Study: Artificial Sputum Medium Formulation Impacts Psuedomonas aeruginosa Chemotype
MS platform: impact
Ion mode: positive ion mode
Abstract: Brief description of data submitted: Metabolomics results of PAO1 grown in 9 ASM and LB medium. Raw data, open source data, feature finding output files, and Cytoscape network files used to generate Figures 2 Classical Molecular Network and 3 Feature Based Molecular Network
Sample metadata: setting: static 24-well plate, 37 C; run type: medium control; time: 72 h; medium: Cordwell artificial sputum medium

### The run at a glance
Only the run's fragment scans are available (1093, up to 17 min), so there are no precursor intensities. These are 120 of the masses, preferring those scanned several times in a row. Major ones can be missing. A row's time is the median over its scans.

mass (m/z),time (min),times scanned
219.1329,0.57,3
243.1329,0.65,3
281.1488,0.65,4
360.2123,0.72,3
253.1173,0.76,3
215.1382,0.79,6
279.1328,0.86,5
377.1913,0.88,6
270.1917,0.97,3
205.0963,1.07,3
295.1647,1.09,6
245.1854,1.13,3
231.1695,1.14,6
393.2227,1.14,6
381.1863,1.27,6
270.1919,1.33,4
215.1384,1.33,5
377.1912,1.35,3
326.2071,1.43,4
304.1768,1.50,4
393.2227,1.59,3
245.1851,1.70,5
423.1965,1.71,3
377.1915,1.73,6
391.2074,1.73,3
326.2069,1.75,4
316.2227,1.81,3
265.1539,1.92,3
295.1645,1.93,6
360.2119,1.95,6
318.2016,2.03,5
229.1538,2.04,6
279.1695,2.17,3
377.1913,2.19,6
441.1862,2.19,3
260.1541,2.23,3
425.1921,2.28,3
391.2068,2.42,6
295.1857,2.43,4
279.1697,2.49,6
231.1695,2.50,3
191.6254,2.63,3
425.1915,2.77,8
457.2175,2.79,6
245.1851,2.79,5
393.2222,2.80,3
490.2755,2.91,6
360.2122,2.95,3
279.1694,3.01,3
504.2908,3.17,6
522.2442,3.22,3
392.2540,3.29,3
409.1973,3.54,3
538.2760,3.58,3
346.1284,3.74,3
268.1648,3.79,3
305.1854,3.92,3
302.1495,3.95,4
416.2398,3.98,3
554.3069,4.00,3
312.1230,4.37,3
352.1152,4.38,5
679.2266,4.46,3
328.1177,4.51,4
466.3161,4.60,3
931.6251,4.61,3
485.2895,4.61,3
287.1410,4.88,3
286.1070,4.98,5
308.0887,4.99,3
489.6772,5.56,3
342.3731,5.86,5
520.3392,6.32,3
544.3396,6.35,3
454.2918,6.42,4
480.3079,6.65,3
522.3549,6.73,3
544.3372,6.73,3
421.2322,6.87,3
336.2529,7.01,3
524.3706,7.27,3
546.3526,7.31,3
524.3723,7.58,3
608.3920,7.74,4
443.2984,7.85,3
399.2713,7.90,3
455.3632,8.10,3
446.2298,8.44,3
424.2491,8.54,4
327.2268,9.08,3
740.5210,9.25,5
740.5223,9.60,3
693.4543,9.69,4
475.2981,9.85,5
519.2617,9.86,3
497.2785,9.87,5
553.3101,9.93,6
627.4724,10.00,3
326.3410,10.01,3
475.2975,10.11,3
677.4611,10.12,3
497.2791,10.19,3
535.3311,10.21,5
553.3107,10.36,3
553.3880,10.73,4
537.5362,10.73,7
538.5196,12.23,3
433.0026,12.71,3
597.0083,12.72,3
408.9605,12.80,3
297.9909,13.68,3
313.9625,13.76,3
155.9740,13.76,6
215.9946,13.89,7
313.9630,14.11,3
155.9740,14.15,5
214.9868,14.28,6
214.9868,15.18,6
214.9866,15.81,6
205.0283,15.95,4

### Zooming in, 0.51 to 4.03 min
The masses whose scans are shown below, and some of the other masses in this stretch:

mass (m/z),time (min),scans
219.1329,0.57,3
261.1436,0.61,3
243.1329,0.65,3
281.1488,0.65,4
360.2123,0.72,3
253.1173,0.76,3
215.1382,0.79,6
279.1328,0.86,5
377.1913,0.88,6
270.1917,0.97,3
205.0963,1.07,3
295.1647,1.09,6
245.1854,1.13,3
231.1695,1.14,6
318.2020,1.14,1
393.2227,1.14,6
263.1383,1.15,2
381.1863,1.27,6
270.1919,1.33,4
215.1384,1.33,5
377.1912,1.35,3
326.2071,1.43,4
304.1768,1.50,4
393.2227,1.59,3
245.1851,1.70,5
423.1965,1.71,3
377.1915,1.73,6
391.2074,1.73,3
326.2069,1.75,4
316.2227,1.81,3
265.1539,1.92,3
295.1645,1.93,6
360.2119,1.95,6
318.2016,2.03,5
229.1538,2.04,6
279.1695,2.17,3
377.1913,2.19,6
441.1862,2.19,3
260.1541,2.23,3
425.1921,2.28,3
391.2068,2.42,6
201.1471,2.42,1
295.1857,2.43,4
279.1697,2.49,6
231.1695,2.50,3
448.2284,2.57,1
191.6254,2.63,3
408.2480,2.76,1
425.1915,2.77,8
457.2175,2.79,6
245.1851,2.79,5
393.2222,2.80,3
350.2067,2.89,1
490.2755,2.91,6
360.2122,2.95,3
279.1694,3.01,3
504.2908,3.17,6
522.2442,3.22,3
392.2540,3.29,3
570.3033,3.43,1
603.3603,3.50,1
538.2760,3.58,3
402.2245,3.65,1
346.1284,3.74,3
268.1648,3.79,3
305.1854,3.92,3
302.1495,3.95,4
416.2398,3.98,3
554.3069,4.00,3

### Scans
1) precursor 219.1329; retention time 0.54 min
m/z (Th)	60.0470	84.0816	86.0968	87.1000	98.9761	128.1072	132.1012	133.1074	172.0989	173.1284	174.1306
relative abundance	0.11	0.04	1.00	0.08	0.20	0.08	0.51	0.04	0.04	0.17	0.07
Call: Ion C9H19N2O4+, likely [M+H]+ of C9H18N2O4; structure open.
Fragment ions: m/z 84.0816 C5H10N+ | m/z 86.0968 C5H12N+ | m/z 128.1072 C7H14NO+ (loss of C2H5NO3) | m/z 132.1012 C6H14NO2+ (loss of C3H5NO2) | m/z 173.1284 C8H17N2O2+ (loss of CH2O2)

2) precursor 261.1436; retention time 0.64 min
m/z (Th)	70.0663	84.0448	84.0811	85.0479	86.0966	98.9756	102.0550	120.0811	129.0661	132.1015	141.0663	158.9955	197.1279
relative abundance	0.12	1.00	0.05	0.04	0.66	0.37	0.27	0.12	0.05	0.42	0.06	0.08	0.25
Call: Ion C11H21N2O5+, likely [M+H]+ of C11H20N2O5; structure open.
Fragment ions: m/z 84.0448 C4H6NO+ | m/z 84.0811 C5H10N+ | m/z 86.0966 C5H12N+ | m/z 102.0550 C4H8NO2+ | m/z 120.0811 C8H10N+ | m/z 129.0661 C5H9N2O2+ | m/z 132.1015 C6H14NO2+ | m/z 141.0663 C6H9N2O2+ | m/z 197.1279 C10H17N2O2+ (loss of CH2O2 + H2O)
Possible structures for C11H20N2O5 [M+H]+ (probability): Glu-Leu, CC(C)CC(NC(=O)C(N)CCC(=O)O)C(=O)O, p=50% | glutamylisoleucine, CCC(C)C(NC(=O)C(N)CCC(=O)O)C(=O)O, p=4% | something else, p=46%

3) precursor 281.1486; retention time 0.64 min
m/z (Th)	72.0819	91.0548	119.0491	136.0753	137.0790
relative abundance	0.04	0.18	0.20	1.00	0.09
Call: Level 2: Tyrosyl-Valine | C14H20N2O4 | [M+H]+ | N(C(=O)C(N)Cc1ccc(O)cc1)C(C(=O)O)C(C)C. Belongs to Organic acids and derivatives > Carboxylic acids and derivatives.
Fragment ions: m/z 91.0548 C7H7+ benzyl/tropylium | m/z 119.0491 C8H7O+ | m/z 136.0753 C8H10NO+ tyrosine immonium

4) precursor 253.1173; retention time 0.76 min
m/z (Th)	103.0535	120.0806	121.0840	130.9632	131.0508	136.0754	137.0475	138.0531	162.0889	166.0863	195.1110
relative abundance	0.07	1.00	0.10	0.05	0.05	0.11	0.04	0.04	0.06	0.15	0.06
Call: Tentatively Ser-phe, NC(CO)C(=O)NC(Cc1ccccc1)C(=O)O or a related isomer (C12H16N2O4, [M+H]+). Class: Carboxylic acids and derivatives.
Fragment ions: m/z 103.0535 C8H7+ | m/z 120.0806 C8H10N+ | m/z 136.0754 C8H10NO+ | m/z 166.0863 C9H12NO2+ (loss of C3H5NO2)

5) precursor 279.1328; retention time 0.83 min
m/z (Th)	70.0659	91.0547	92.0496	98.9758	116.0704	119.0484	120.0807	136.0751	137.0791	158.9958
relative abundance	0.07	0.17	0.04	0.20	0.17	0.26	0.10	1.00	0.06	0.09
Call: C14H18N2O4, [M+H]+: tyrosyl-proline or an isomer (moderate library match). NC(Cc1ccc(O)cc1)C(=O)N1CCCC1C(=O)O.
Fragment ions: m/z 70.0659 C4H8N+ | m/z 91.0547 C7H7+ | m/z 116.0704 C5H10NO2+ | m/z 119.0484 C8H7O+ | m/z 136.0751 C8H10NO+

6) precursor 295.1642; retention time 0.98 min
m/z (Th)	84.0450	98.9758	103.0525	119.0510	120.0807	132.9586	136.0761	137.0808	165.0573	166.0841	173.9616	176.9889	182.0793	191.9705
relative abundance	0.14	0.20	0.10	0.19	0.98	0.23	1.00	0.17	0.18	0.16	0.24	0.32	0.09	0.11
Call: Ion C15H23N2O4+, likely [M+H]+ of C15H22N2O4; structure open. Class: Carboxylic acids and derivatives.
Fragment ions: m/z 84.0450 C4H6NO+ | m/z 120.0807 C8H10N+ | m/z 136.0761 C8H10NO+ | m/z 165.0573 C12H7N+•

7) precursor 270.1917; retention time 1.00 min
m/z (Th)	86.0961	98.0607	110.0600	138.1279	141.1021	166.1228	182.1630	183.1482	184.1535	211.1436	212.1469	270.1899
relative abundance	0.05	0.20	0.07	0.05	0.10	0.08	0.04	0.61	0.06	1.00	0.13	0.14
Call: Ion C12H24N5O2+, likely [M+H]+ of C12H23N5O2; structure open.
Fragment ions: m/z 86.0961 C5H12N+ | m/z 98.0607 C5H8NO+ | m/z 110.0600 C6H8NO+ | m/z 138.1279 C9H16N+ | m/z 141.1021 C7H13N2O+ | m/z 166.1228 C10H16NO+ | m/z 183.1482 C10H19N2O+ (loss of C2H5N3O) | m/z 211.1436 C11H19N2O2+ (loss of CH5N3) | m/z 270.1899 C12H24N5O2+ (precursor)
Possible structures for C12H23N5O2 [M+H]+ (probability): cyclo(L-Leu-Arg), CC(C)CC1NC(=O)C(CCCNC(=N)N)NC1=O, p=44% | CCC(C)C1NC(=O)C(CCCNC(=N)N)NC1=O (in silico), p=7% | something else, p=49%

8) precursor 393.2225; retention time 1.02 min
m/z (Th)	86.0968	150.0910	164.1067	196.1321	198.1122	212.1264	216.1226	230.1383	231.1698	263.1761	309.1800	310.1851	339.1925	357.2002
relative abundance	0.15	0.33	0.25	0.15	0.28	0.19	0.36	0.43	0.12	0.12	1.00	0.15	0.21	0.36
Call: Ion C17H33N2O8+, likely [M+H]+ of C17H32N2O8; structure open. Class: Carboxylic acids and derivatives.
Fragment ions: m/z 86.0968 C5H12N+ | m/z 150.0910 C9H12NO+ | m/z 164.1067 C10H14NO+ | m/z 196.1321 C11H18NO2+ | m/z 198.1122 C10H16NO3+ | m/z 212.1264 C11H18NO3+ | m/z 216.1226 C10H18NO4+ | m/z 230.1383 C11H20NO4+ | m/z 231.1698 C11H23N2O3+ | m/z 263.1761 C15H23N2O2+ | m/z 309.1800 C16H25N2O4+ | m/z 339.1925 C17H27N2O5+ (loss of 3 H2O) | m/z 357.2002 C17H29N2O6+ (loss of 2 H2O)

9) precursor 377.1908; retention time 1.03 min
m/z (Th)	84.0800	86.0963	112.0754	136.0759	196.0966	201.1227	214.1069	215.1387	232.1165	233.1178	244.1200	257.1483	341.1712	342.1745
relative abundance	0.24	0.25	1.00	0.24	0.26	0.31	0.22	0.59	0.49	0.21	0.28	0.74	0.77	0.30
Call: Ion C16H29N2O8+, likely [M+H]+ of C16H28N2O8; structure open. Class: Carboxylic acids and derivatives.
Fragment ions: m/z 84.0800 C5H10N+ | m/z 86.0963 C5H12N+ | m/z 112.0754 C6H10NO+ | m/z 136.0759 C8H10NO+ | m/z 196.0966 C10H14NO3+ | m/z 201.1227 C9H17N2O3+ | m/z 214.1069 C10H16NO4+ | m/z 215.1387 C10H19N2O3+ | m/z 232.1165 C10H18NO5+ | m/z 244.1200 C14H16N2O2+• | m/z 257.1483 C12H21N2O4+ | m/z 341.1712 C16H25N2O6+ (loss of 2 H2O)
Possible structures for C16H28N2O8 [M+H]+ (probability): CC(C)C(NC(=O)C1CCCN1CC1(O)OC(CO)C(O)C1O)C(=O)O (in silico), p=12% | CC(C)C(NC(=O)C1CCCN1CC(=O)C(O)C(O)C(O)CO)C(=O)O (in silico), p=7% | something else, p=81%

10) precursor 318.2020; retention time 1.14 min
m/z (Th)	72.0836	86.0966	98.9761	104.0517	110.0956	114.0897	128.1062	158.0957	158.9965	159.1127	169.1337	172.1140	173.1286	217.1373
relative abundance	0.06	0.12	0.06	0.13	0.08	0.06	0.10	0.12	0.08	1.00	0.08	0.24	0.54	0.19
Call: Ion C14H28N3O5+, likely [M+H]+ of C14H27N3O5; structure open. Class: Carboxylic acids and derivatives.
Fragment ions: m/z 86.0966 C5H12N+ | m/z 110.0956 C7H12N+ | m/z 128.1062 C7H14NO+ | m/z 158.0957 C11H12N+ | m/z 159.1127 C7H15N2O2+ | m/z 169.1337 C9H17N2O+ | m/z 173.1286 C8H17N2O2+
Possible structures for C14H27N3O5 [M+H]+ (probability): Ser-Val-Ile, CCC(C)C(NC(=O)C(NC(=O)C(N)CO)C(C)C)C(=O)O, p=21% | Ser-Val-Leu, CC(C)CC(NC(=O)C(NC(=O)C(N)CO)C(C)C)C(=O)O, p=10% | Ser-Ile-Val, CCC(C)C(NC(=O)C(N)CO)C(=O)NC(C(=O)O)C(C)C, p=7% | Leu-Ser-Val, CC(C)CC(N)C(=O)NC(CO)C(=O)NC(C(=O)O)C(C)C, p=6% | Ser-Leu-Val, CC(C)CC(NC(=O)C(N)CO)C(=O)NC(C(=O)O)C(C)C, p=4% | something else, p=52%

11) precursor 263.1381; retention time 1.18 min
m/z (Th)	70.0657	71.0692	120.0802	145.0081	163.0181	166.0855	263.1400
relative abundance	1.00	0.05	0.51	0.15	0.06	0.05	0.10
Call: Composition C14H19N2O3+; not identified further. Class: Carboxylic acids and derivatives.
Fragment ions: m/z 70.0657 C4H8N+ | m/z 120.0802 C8H10N+ | m/z 166.0855 C9H12NO2+ (loss of C5H7NO) | m/z 263.1400 C14H19N2O3+ (precursor)

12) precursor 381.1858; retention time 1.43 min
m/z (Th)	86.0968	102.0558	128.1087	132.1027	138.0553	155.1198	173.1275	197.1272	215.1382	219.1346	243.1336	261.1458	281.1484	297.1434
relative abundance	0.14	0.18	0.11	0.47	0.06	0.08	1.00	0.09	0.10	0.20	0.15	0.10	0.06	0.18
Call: Ion C15H29N2O9+, likely [M+H]+ of C15H28N2O9; structure open.
Fragment ions: m/z 86.0968 C5H12N+ | m/z 102.0558 C4H8NO2+ | m/z 132.1027 C6H14NO2+ | m/z 138.0553 C7H8NO2+ | m/z 173.1275 C8H17N2O2+ | m/z 197.1272 C10H17N2O2+ | m/z 215.1382 C10H19N2O3+ | m/z 219.1346 C9H19N2O4+ | m/z 243.1336 C11H19N2O4+ | m/z 261.1458 C11H21N2O5+ | m/z 281.1484 C14H21N2O4+ | m/z 297.1434 C14H21N2O5+

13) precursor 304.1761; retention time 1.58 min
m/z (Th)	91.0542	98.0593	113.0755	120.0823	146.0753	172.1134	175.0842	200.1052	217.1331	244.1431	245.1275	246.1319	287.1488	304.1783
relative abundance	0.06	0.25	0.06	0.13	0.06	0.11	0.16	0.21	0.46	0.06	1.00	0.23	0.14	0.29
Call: [M+H]+ of C15H21N5O2; probably N=C(N)NCCCC1NC(=O)C(Cc2ccccc2)NC1=O or a near isomer. Class: Carboxylic acids and derivatives.
Fragment ions: m/z 91.0542 C7H7+ | m/z 98.0593 C5H8NO+ | m/z 175.0842 C8H9N5+• | m/z 200.1052 C11H12N4+• | m/z 217.1331 C13H17N2O+ (loss of C2H5N3O) | m/z 244.1431 C14H18N3O+ (loss of CH4N2O) | m/z 245.1275 C14H17N2O2+ (loss of CH5N3) | m/z 287.1488 C15H19N4O2+ (loss of NH3) | m/z 304.1783 C15H22N5O2+ (precursor)

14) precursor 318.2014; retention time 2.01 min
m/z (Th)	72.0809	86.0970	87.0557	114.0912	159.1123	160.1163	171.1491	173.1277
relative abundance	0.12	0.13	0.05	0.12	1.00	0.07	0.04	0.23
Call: Ion C14H28N3O5+, likely [M+H]+ of C14H27N3O5; structure open. Class: Carboxylic acids and derivatives.
Fragment ions: m/z 72.0809 C4H10N+ | m/z 86.0970 C5H12N+ | m/z 87.0557 C3H7N2O+ | m/z 114.0912 C6H12NO+ | m/z 159.1123 C7H15N2O2+ | m/z 171.1491 C9H19N2O+ | m/z 173.1277 C8H17N2O2+
Possible structures for C14H27N3O5 [M+H]+ (probability): Ser-Val-Leu, CC(C)CC(NC(=O)C(NC(=O)C(N)CO)C(C)C)C(=O)O, p=14% | Ser-Val-Ile, CCC(C)C(NC(=O)C(NC(=O)C(N)CO)C(C)C)C(=O)O, p=7% | something else, p=79%

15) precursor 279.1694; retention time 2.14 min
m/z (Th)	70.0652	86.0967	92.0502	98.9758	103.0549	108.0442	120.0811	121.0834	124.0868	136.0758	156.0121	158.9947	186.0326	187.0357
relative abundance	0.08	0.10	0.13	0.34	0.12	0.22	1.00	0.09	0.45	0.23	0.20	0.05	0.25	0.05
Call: Ion C15H23N2O3+, likely [M+H]+ of C15H22N2O3; structure open. Class: Carboxylic acids and derivatives.
Fragment ions: m/z 70.0652 C4H8N+ | m/z 86.0967 C5H12N+ | m/z 92.0502 C6H6N+ | m/z 103.0549 C8H7+ | m/z 108.0442 C6H6NO+ | m/z 120.0811 C8H10N+ | m/z 136.0758 C8H10NO+

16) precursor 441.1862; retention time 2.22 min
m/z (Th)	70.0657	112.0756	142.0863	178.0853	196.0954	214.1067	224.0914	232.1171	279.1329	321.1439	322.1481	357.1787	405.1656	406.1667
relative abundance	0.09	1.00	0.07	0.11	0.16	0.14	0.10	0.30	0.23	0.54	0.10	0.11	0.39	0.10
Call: Ion C20H29N2O9+, likely [M+H]+ of C20H28N2O9; structure open.
Fragment ions: m/z 70.0657 C4H8N+ | m/z 112.0756 C6H10NO+ | m/z 142.0863 C7H12NO2+ | m/z 178.0853 C10H12NO2+ | m/z 196.0954 C10H14NO3+ | m/z 214.1067 C10H16NO4+ | m/z 224.0914 C11H14NO4+ | m/z 232.1171 C10H18NO5+ | m/z 279.1329 C14H19N2O4+ | m/z 321.1439 C16H21N2O5+ | m/z 405.1656 C20H25N2O7+ (loss of 2 H2O)
Possible structures for C20H28N2O9 [M+H]+ (probability): O=C(O)C(Cc1ccc(O)cc1)NC(=O)C1CCCN1CC1(O)OC(CO)C(O)C1O (in silico), p=8% | O=C(O)C(Cc1ccc(O)cc1)NC(=O)C1CCCN1CC(=O)C(O)C(O)C(O)CO (in silico), p=4% | something else, p=88%

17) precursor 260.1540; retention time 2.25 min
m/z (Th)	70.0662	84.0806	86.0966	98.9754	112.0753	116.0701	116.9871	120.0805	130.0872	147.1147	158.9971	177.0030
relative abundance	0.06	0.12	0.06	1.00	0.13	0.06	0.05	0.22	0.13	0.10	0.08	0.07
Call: Small ions: 86.0966 C5H12N+, 84.0806 C5H10N+. Formula: undetermined. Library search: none.

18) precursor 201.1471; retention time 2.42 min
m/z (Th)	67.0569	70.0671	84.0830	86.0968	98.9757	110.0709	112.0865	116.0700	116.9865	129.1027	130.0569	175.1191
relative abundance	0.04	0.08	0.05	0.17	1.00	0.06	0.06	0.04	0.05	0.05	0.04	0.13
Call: Small ions: 112.0865 C5H10N3+. Formula: undetermined. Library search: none.

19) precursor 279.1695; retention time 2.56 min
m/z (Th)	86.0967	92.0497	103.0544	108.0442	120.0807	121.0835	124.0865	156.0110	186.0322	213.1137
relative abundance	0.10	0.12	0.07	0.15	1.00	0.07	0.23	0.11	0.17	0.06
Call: Ion C15H23N2O3+, likely [M+H]+ of C15H22N2O3; structure open. Class: Carboxylic acids and derivatives.
Fragment ions: m/z 86.0967 C5H12N+ | m/z 92.0497 C6H6N+ | m/z 103.0544 C8H7+ | m/z 108.0442 C6H6NO+ | m/z 120.0807 C8H10N+
Possible structures for C15H22N2O3 [M+H]+ (probability): H-Phe-Leu-OH, CC(C)CC(NC(=O)C(N)Cc1ccccc1)C(=O)O, p=6% | Phenylalanylisoleucine, CCC(C)C(NC(=O)C(N)Cc1ccccc1)C(=O)O, p=4% | something else, p=90%

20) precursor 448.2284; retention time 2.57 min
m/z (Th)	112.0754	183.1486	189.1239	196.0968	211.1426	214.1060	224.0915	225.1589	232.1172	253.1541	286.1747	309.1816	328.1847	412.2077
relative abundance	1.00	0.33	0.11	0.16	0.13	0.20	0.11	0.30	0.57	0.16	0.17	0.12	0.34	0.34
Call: Ion C19H34N3O9+, likely [M+H]+ of C19H33N3O9; structure open.
Fragment ions: m/z 112.0754 C6H10NO+ | m/z 183.1486 C10H19N2O+ | m/z 189.1239 C8H17N2O3+ | m/z 196.0968 C10H14NO3+ | m/z 211.1426 C11H19N2O2+ | m/z 214.1060 C10H16NO4+ | m/z 224.0915 C11H14NO4+ | m/z 225.1589 C12H21N2O2+ | m/z 232.1172 C10H18NO5+ | m/z 253.1541 C13H21N2O3+ | m/z 286.1747 C13H24N3O4+ | m/z 309.1816 C16H25N2O4+ | m/z 328.1847 C15H26N3O5+ | m/z 412.2077 C19H30N3O7+ (loss of 2 H2O)

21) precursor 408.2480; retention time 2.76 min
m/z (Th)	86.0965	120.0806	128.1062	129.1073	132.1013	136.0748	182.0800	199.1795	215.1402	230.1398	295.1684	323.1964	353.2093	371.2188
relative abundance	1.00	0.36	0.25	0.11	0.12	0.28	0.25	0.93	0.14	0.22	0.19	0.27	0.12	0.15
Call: Ion C21H34N3O5+, likely [M+H]+ of C21H33N3O5; structure open.
Fragment ions: m/z 86.0965 C5H12N+ | m/z 120.0806 C8H10N+ | m/z 128.1062 C7H14NO+ | m/z 132.1013 C6H14NO2+ | m/z 136.0748 C8H10NO+ | m/z 182.0800 C9H12NO3+ | m/z 199.1795 C11H23N2O+ | m/z 215.1402 C13H17N3+• | m/z 230.1398 C11H20NO4+ | m/z 295.1684 C20H23O2+ | m/z 323.1964 C17H27N2O4+ (loss of C4H7NO) | m/z 353.2093 C21H27N3O2+• | m/z 371.2188 C21H29N3O3+•

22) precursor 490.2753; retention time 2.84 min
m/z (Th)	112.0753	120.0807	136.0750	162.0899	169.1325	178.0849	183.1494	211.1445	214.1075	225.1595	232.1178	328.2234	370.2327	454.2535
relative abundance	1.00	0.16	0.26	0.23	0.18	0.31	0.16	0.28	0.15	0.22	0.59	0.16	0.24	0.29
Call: Ion C22H40N3O9+, likely [M+H]+ of C22H39N3O9; structure open. Class: Carboxylic acids and derivatives.
Fragment ions: m/z 112.0753 C6H10NO+ | m/z 120.0807 C8H10N+ | m/z 136.0750 C8H10NO+ | m/z 169.1325 C9H17N2O+ | m/z 178.0849 C10H12NO2+ | m/z 183.1494 C10H19N2O+ | m/z 211.1445 C11H19N2O2+ | m/z 214.1075 C10H16NO4+ | m/z 225.1595 C12H21N2O2+ | m/z 232.1178 C10H18NO5+ | m/z 328.2234 C16H30N3O4+ | m/z 370.2327 C18H32N3O5+ | m/z 454.2535 C22H36N3O7+ (loss of 2 H2O)
Possible structures for C22H39N3O9 [M+H]+ (probability): CC(C)CC(NC(=O)C1CCCN1CC(=O)C(O)C(O)C(O)CO)C(=O)NC(C(=O)O)C(C)C (in silico), p=6% | CCC(C)C(NC(=O)C1CCCN1CC(=O)C(O)C(O)C(O)CO)C(=O)NC(C(=O)O)C(C)C (in silico), p=3% | CCC(C)C(NC(=O)C(NC(=O)C1CCCN1CC(=O)C(O)C(O)C(O)CO)C(C)C)C(=O)O (in silico), p=3% | something else, p=88%

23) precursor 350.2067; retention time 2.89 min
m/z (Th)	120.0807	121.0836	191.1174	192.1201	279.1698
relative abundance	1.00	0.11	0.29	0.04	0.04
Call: Tentatively Ala-Phe-Leu, CC(C)CC(NC(=O)C(Cc1ccccc1)NC(=O)C(C)N)C(=O)O or a related isomer (C18H27N3O4, [M+H]+).
Fragment ions: m/z 120.0807 C8H10N+ | m/z 191.1174 C11H15N2O+ | m/z 279.1698 C15H23N2O3+ (loss of C3H5NO)
Possible structures for C18H27N3O4 [M+H]+ (probability): Ala-Phe-Leu, CC(C)CC(NC(=O)C(Cc1ccccc1)NC(=O)C(C)N)C(=O)O, p=10% | Ala-Phe-Ile, CCC(C)C(NC(=O)C(Cc1ccccc1)NC(=O)C(C)N)C(=O)O, p=6% | something else, p=84%

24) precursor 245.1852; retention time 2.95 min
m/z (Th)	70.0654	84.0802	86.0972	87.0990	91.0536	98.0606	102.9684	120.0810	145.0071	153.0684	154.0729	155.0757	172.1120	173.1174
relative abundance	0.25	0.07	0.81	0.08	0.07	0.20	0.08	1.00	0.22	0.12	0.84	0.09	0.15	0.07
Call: Ion C12H25N2O3+, likely [M+H]+ of C12H24N2O3; structure open. Class: Carboxylic acids and derivatives.
Fragment ions: m/z 70.0654 C4H8N+ | m/z 84.0802 C5H10N+ | m/z 86.0972 C5H12N+ | m/z 91.0536 C7H7+ | m/z 98.0606 C5H8NO+ | m/z 120.0810 C8H10N+
Possible structures for C12H24N2O3 [M+H]+ (probability): Isoleucylisoleucine, CCC(C)C(N)C(=O)NC(C(=O)O)C(C)CC, p=8% | H-Leu-Ile-OH, CCC(C)C(NC(=O)C(N)CC(C)C)C(=O)O, p=6% | Leucylleucine, CC(C)CC(N)C(=O)NC(CC(C)C)C(=O)O, p=5% | H-Ile-Leu-OH, CCC(C)C(N)C(=O)NC(CC(C)C)C(=O)O, p=4% | something else, p=77%

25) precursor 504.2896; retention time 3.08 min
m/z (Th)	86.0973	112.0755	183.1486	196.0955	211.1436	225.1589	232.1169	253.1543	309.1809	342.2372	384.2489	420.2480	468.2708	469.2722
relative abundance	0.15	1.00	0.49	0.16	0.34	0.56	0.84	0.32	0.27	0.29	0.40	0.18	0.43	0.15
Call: Ion C23H42N3O9+, likely [M+H]+ of C23H41N3O9; structure open.
Fragment ions: m/z 86.0973 C5H12N+ | m/z 112.0755 C6H10NO+ | m/z 183.1486 C10H19N2O+ | m/z 196.0955 C10H14NO3+ | m/z 211.1436 C11H19N2O2+ | m/z 225.1589 C12H21N2O2+ | m/z 232.1169 C10H18NO5+ | m/z 253.1543 C13H21N2O3+ | m/z 309.1809 C16H25N2O4+ | m/z 342.2372 C17H32N3O4+ | m/z 384.2489 C19H34N3O5+ | m/z 420.2480 C22H34N3O5+ | m/z 468.2708 C23H38N3O7+ (loss of 2 H2O)

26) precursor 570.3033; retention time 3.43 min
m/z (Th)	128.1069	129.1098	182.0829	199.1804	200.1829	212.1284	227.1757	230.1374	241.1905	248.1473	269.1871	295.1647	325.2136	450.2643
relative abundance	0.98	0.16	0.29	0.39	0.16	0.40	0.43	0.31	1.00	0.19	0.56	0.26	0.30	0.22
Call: Formula: undetermined. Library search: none.

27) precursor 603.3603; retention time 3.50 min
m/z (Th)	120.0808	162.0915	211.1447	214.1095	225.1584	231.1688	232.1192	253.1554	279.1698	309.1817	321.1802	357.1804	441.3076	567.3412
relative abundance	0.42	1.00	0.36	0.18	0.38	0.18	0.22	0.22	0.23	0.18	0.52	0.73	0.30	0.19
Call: Losses from the precursor: 2 H2O to 567.3412, C6H10O5 to 441.3076. Small ions: 120.0808 C8H10N+. Formula: undetermined. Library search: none.

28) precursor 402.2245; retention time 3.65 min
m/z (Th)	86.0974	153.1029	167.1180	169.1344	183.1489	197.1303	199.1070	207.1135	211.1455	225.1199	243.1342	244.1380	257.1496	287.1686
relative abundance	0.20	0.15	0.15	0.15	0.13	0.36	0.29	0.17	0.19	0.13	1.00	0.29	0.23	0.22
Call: Small ions: 169.1344 C9H17N2O+, 167.1180 C9H15N2O+, 153.1029 C8H13N2O+. Formula: undetermined. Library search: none.

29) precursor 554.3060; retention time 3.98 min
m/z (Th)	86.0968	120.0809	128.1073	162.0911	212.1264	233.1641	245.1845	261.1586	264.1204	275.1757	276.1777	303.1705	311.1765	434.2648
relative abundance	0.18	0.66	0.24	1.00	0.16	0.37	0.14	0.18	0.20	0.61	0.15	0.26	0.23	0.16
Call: Ion C27H44N3O9+, likely [M+H]+ of C27H43N3O9; structure open.
Fragment ions: m/z 86.0968 C5H12N+ | m/z 120.0809 C8H10N+ | m/z 128.1073 C7H14NO+ | m/z 162.0911 C10H12NO+ | m/z 212.1264 C11H18NO3+ | m/z 233.1641 C14H21N2O+ | m/z 245.1845 C12H25N2O3+ | m/z 261.1586 C15H21N2O2+ | m/z 275.1757 C16H23N2O2+ | m/z 303.1705 C17H23N2O3+ | m/z 434.2648 C23H36N3O5+

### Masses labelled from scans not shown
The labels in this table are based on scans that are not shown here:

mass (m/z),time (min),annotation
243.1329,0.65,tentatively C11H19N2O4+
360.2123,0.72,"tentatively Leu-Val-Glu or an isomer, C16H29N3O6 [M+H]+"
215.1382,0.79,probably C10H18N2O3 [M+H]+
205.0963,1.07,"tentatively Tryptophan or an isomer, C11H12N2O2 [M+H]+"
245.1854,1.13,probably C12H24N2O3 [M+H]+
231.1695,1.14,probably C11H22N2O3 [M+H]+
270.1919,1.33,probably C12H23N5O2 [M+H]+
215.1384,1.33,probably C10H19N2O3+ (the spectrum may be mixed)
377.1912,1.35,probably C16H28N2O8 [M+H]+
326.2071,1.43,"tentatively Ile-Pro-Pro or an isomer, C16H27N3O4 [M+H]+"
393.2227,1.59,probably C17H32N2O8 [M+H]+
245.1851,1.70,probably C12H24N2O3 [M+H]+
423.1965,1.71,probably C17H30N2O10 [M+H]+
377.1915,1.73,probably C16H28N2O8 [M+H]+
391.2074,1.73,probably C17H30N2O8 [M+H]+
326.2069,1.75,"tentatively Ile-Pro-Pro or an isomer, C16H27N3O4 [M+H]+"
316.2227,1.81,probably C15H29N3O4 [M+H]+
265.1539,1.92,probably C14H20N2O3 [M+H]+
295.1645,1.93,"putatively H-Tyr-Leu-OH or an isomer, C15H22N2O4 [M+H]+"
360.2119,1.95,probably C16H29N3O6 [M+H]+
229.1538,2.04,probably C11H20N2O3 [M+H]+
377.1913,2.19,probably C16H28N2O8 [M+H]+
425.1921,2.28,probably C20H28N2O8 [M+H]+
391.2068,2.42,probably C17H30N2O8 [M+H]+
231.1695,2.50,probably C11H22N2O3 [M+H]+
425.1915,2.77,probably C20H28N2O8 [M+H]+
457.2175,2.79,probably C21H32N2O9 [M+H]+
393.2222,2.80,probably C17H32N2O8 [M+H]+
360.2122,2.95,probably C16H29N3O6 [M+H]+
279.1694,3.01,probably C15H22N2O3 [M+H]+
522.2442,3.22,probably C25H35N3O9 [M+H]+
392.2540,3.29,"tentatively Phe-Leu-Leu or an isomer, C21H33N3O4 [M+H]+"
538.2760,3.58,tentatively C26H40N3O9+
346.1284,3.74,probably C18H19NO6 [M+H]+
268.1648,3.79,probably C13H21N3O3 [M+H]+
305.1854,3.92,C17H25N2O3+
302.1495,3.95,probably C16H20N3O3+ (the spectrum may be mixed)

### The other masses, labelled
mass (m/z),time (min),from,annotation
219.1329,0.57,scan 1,probably C9H18N2O4 [M+H]+
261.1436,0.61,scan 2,probably C11H20N2O5 [M+H]+
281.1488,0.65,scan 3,"putatively Tyrosyl-Valine, C14H20N2O4 [M+H]+"
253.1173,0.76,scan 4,"tentatively Ser-phe or an isomer, C12H16N2O4 [M+H]+"
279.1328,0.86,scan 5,"tentatively tyrosyl-proline or an isomer, C14H18N2O4 [M+H]+"
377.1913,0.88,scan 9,probably C16H28N2O8 [M+H]+
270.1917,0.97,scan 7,probably C12H23N5O2 [M+H]+
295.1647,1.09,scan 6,probably C15H22N2O4 [M+H]+
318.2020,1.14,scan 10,probably C14H27N3O5 [M+H]+
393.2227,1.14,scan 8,probably C17H32N2O8 [M+H]+
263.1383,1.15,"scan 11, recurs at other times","C14H19N2O3+ (perhaps background, or a peak's tail)"
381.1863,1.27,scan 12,probably C15H28N2O9 [M+H]+
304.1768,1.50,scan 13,"likely N=C(N)NCCCC1NC(=O)C(Cc2ccccc2)NC1=O or an isomer, C15H21N5O2 [M+H]+"
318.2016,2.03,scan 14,probably C14H27N3O5 [M+H]+
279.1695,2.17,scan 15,probably C15H22N2O3 [M+H]+
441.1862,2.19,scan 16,probably C20H28N2O9 [M+H]+
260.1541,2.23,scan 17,no label
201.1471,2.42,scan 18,no label
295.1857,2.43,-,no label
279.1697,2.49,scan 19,probably C15H22N2O3 [M+H]+
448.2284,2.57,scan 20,probably C19H33N3O9 [M+H]+
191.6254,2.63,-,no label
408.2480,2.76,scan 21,probably C21H33N3O5 [M+H]+
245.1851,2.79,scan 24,probably C12H24N2O3 [M+H]+
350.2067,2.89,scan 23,"tentatively Ala-Phe-Leu or an isomer, C18H27N3O4 [M+H]+"
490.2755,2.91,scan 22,probably C22H39N3O9 [M+H]+
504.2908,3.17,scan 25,probably C23H41N3O9 [M+H]+
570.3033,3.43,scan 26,no label
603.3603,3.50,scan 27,no label
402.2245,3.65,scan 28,no label
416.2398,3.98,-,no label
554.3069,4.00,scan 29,probably C27H43N3O9 [M+H]+